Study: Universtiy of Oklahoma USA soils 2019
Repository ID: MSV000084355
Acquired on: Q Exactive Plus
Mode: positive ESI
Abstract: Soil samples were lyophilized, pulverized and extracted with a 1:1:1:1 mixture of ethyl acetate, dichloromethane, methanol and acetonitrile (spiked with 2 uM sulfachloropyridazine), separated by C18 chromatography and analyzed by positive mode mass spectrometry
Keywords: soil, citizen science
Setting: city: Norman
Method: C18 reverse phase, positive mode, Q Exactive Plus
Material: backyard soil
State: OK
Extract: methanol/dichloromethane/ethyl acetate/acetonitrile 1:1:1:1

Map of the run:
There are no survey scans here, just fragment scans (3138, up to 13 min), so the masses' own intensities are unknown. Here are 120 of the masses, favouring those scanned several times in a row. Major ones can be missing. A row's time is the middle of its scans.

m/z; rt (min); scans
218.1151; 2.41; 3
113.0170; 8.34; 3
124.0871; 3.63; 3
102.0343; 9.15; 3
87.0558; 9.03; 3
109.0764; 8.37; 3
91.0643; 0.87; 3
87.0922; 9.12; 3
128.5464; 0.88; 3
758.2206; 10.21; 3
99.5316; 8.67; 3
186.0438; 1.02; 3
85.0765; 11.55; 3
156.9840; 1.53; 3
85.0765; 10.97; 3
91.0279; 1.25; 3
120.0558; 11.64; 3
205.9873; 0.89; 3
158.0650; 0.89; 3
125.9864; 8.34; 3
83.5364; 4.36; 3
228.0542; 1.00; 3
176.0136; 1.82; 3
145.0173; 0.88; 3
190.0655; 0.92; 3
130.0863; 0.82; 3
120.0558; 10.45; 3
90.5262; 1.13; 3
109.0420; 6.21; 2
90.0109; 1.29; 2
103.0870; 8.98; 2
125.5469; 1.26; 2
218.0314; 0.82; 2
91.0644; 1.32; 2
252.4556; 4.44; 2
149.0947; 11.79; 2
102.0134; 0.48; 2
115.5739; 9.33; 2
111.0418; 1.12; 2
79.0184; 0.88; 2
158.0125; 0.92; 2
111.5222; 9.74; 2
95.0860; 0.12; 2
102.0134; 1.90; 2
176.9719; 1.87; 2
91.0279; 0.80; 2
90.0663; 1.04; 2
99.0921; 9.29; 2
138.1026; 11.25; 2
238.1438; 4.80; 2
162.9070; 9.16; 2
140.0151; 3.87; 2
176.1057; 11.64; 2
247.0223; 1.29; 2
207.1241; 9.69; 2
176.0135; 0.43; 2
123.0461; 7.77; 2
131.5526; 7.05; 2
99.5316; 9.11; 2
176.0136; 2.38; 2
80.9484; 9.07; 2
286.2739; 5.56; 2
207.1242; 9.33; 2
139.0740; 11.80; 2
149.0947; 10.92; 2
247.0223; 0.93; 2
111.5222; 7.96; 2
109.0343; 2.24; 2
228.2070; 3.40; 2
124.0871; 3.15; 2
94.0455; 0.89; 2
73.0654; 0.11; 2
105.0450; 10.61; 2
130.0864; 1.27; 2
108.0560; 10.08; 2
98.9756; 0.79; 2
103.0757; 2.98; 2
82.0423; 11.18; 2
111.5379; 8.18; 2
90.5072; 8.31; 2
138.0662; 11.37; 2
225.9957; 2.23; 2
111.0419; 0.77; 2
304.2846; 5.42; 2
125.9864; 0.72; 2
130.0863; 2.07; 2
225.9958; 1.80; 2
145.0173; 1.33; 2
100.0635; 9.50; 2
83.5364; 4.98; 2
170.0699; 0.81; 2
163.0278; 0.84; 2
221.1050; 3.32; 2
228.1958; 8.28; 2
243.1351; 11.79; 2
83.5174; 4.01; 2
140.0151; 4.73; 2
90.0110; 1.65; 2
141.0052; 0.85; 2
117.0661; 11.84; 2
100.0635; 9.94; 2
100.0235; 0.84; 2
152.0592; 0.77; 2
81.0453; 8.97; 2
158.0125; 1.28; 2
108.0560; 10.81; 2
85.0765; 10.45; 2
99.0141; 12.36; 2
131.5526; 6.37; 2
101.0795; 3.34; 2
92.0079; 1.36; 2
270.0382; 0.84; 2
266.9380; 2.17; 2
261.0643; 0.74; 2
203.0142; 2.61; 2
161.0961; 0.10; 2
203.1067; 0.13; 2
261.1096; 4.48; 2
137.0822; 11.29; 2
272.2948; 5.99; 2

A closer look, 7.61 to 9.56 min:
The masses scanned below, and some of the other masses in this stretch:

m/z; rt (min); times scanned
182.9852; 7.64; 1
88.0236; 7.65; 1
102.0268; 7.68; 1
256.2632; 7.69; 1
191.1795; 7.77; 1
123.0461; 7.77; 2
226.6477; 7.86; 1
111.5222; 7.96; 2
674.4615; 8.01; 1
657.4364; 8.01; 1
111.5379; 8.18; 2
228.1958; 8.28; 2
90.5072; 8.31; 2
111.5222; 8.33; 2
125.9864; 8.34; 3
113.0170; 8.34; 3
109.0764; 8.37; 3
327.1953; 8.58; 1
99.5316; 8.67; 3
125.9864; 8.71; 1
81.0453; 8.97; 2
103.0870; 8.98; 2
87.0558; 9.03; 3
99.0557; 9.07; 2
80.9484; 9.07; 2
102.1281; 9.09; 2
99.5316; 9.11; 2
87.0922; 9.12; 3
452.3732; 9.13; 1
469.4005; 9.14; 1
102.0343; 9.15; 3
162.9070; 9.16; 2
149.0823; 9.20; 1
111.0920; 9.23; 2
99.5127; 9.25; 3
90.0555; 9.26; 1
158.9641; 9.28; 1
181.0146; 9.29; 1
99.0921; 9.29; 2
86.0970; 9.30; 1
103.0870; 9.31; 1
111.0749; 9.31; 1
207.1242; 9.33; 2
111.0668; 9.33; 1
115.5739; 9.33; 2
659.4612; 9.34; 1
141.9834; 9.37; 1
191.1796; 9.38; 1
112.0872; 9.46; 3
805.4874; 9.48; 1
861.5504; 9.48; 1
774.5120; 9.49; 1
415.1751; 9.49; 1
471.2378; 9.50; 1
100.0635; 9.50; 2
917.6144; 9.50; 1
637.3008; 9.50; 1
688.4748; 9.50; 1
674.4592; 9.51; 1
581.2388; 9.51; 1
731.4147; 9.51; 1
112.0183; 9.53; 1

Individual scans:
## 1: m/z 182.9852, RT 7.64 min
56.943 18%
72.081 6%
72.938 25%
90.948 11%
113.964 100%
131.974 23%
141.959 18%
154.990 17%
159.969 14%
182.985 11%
Likely inorganic or metal-containing ion. Estimated probability 0.80.

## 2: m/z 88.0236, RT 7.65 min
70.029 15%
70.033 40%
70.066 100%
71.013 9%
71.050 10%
Formula: undetermined. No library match.

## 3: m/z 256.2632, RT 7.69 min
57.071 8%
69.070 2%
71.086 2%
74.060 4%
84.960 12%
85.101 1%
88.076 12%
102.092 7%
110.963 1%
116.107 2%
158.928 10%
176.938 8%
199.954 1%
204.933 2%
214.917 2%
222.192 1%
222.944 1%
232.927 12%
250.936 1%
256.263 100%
[M+H]+ of C16H33NO; a weak lead is Palmitamide, CCCCCCCCCCCCCCCC(N)=O or something close to it.

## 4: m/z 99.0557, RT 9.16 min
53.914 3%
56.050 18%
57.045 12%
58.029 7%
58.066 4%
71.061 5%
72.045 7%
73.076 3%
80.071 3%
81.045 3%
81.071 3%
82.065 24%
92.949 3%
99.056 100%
Mass differences fit HCN to 72.045, CO to 71.061, C2H2O to 57.045, HNCO to 56.050. Composition C4H7N2O+; not identified further. Estimated probability 1.00.

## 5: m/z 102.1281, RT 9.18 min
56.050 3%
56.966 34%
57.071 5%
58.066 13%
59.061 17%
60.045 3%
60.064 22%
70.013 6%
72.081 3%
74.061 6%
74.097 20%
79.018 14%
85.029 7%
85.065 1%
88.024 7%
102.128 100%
Mass differences fit C2H4 to 74.097, C2H7N to 57.071. Ion formula probably C6H16N+.

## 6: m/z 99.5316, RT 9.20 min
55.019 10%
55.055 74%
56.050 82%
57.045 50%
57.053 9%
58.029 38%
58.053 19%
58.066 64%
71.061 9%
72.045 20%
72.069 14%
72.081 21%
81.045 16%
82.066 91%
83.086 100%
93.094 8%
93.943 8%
Formula: undetermined. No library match.

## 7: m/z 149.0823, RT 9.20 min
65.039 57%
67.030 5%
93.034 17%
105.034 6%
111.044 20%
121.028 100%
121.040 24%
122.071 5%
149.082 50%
Composition C7H9N4+; not identified further. This scan alone may not settle the call.

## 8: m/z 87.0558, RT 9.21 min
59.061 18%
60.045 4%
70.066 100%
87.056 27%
Mass differences fit CO to 59.061. Ion formula probably C3H7N2O+. The call may need more than this one scan.

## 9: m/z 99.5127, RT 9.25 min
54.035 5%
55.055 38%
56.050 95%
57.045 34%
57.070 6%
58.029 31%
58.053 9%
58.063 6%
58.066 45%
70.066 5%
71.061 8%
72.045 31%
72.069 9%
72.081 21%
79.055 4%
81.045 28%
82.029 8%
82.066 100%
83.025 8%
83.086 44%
Formula: undetermined. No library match.

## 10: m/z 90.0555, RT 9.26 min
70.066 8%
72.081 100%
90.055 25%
Composition C3H8NO2+; not identified further. Some main peaks are unassigned, so the spectrum may be mixed.

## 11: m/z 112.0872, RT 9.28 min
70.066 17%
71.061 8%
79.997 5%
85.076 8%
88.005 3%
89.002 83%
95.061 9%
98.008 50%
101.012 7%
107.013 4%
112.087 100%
Mass differences fit NH3 to 95.061. C5H10N3+; most likely C5H9N3 as [M+H]+. No structure assigned.

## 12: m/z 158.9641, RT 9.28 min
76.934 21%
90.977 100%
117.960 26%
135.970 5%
Likely salt cluster ion. Estimated probability 0.80.

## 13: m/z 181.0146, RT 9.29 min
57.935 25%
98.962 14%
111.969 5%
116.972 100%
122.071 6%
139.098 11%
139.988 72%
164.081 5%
Likely inorganic or metal-containing ion. Estimated probability 0.80.

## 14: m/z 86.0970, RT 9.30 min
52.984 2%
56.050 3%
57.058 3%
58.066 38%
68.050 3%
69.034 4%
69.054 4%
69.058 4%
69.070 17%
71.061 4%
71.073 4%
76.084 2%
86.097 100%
Mass differences fit NH3 to 69.070, C2H4 to 58.066. C5H12N+; most likely C5H11N as [M+H]+. No structure assigned. Estimated probability 0.77.
Ranked candidates for C5H11N [M+H]+:
pentan-3-imine, CCC(=N)CC: 6%
pentan-2-imine, CCCC(C)=N: 4%
not listed: 90%

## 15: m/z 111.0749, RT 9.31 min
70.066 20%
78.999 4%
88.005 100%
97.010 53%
Ion formula probably C5H8N3+. The selected precursor is its M+1 isotope peak.

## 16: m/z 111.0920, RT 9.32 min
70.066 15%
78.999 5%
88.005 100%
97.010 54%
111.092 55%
Ion formula probably C6H11N2+. May be an in-source fragment. Some main peaks are unassigned, so the spectrum may be mixed.

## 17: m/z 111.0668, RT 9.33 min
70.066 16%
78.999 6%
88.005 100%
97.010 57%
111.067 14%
Ion formula probably C4H7N4+. The call may need more than this one scan. Some main peaks are unassigned, so the spectrum may be mixed.

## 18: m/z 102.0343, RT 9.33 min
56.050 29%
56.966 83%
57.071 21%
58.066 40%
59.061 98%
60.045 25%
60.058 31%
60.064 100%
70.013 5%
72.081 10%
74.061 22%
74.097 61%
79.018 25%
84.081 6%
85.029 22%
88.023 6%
Formula: undetermined. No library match.

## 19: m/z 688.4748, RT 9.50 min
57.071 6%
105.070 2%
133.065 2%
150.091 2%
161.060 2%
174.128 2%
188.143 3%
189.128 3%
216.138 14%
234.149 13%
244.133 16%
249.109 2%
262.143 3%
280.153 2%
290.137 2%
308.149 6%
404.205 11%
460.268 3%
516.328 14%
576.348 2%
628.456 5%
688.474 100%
Mass differences fit C2H4O2 to 628.456. Small ions: 174.128 C12H16N+, 105.070 C8H9+, 57.071 C4H9+. Formula: undetermined. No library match.

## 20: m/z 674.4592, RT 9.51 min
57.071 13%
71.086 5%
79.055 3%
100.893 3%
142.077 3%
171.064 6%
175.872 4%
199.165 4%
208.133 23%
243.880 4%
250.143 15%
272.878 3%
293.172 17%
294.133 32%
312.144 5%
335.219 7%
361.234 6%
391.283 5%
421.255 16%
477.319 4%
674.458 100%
Ion formula probably C37H65NNaO8+. Another ion of the same compound would help confirm this. Estimated probability 0.51.

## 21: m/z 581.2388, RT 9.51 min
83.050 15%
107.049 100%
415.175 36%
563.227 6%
C32H37O10+; most likely C32H36O10 as [M+H]+. No structure assigned. Estimated probability 0.88.
Ranked candidates for C32H36O10 [M+H]+:
O=C(CCc1ccc(O)cc1)OCC(CO)(COC(=O)CCc1ccc(O)cc1)COC(=O)CCc1ccc(O)cc1 (in silico): 21%
not listed: 79%

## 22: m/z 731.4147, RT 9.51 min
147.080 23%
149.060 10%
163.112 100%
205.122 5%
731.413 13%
Tentative formulas, best first: C44H59O9+, score 0.47. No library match.

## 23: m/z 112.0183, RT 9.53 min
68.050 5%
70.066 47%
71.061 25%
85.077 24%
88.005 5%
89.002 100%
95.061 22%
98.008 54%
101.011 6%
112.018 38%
Formula: undetermined. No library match.

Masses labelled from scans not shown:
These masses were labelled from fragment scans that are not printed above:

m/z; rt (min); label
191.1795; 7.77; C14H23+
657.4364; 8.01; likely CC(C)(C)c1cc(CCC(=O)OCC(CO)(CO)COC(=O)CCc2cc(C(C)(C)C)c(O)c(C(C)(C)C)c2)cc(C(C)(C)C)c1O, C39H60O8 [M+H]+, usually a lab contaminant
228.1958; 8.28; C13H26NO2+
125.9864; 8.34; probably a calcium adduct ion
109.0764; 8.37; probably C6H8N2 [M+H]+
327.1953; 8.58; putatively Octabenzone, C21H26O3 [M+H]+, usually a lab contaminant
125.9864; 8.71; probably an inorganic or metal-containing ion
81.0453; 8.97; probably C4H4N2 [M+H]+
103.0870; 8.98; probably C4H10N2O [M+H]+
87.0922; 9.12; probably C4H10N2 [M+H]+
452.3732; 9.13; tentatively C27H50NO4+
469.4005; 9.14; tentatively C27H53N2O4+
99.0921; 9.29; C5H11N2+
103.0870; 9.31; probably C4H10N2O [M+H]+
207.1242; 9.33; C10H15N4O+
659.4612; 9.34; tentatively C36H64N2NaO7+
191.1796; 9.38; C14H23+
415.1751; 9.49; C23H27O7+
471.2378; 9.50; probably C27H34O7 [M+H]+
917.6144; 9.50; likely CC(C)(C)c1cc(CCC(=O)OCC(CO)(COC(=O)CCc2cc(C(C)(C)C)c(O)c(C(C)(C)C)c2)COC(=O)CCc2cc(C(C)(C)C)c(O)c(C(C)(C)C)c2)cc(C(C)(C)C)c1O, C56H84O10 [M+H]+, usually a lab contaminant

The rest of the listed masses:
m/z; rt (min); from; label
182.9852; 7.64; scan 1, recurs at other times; probably an inorganic or metal-containing ion (perhaps background, or a peak's tail)
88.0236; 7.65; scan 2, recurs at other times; unlabelled (perhaps background, or a peak's tail)
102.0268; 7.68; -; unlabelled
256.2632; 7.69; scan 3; tentatively Palmitamide or an isomer, C16H33NO [M+H]+, usually a lab contaminant
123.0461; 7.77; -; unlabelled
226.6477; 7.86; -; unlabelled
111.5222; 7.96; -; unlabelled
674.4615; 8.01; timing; probably [M+NH4]+ of the molecule that gives 657.4364 (C39H60O8), usually a lab contaminant
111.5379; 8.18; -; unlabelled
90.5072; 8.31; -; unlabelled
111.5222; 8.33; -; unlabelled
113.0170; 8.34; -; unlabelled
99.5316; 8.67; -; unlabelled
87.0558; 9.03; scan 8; tentatively C3H7N2O+
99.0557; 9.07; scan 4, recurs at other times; C4H7N2O+ (perhaps background, or a peak's tail)
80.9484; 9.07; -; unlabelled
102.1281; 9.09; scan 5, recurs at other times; tentatively C6H16N+ (perhaps background, or a peak's tail)
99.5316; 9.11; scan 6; unlabelled
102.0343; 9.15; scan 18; unlabelled
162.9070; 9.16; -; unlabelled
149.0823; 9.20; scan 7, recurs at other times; probably C7H9N4+ (perhaps background, or a peak's tail)
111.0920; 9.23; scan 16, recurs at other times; tentatively C6H11N2+ (the spectrum may be mixed) (perhaps background, or a peak's tail)
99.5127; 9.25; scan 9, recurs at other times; unlabelled (perhaps background, or a peak's tail)
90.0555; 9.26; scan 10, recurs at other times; probably C3H8NO2+ (the spectrum may be mixed) (perhaps background, or a peak's tail)
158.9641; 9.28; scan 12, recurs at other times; probably a salt cluster ion (perhaps background, or a peak's tail)
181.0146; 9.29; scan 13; probably an inorganic or metal-containing ion
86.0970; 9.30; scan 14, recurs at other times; probably C5H11N [M+H]+ (perhaps background, or a peak's tail)
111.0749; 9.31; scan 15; perhaps an isotope peak of C5H8N3+
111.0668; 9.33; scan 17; tentatively C4H7N4+ (the spectrum may be mixed)
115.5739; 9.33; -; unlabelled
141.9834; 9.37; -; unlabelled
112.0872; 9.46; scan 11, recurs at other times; probably C5H9N3 [M+H]+ (perhaps background, or a peak's tail)
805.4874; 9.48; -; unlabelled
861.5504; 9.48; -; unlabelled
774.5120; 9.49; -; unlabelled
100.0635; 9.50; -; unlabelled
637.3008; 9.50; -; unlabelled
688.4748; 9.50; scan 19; unlabelled
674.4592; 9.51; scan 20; tentatively C37H65NNaO8+
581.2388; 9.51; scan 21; probably C32H36O10 [M+H]+
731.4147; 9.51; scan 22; unlabelled
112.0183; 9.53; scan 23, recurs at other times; unlabelled (perhaps background, or a peak's tail)

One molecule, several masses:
- At 8.01 min, 2 masses probably come from one molecule, likely CC(C)(C)c1cc(CCC(=O)OCC(CO)(CO)COC(=O)CCc2cc(C(C)(C)C)c(O)c(C(C)(C)C)c2)cc(C(C)(C)C)c1O (C39H60O8), usually a lab contaminant: 657.4364 [M+H]+ and 674.4615 [M+NH4]+.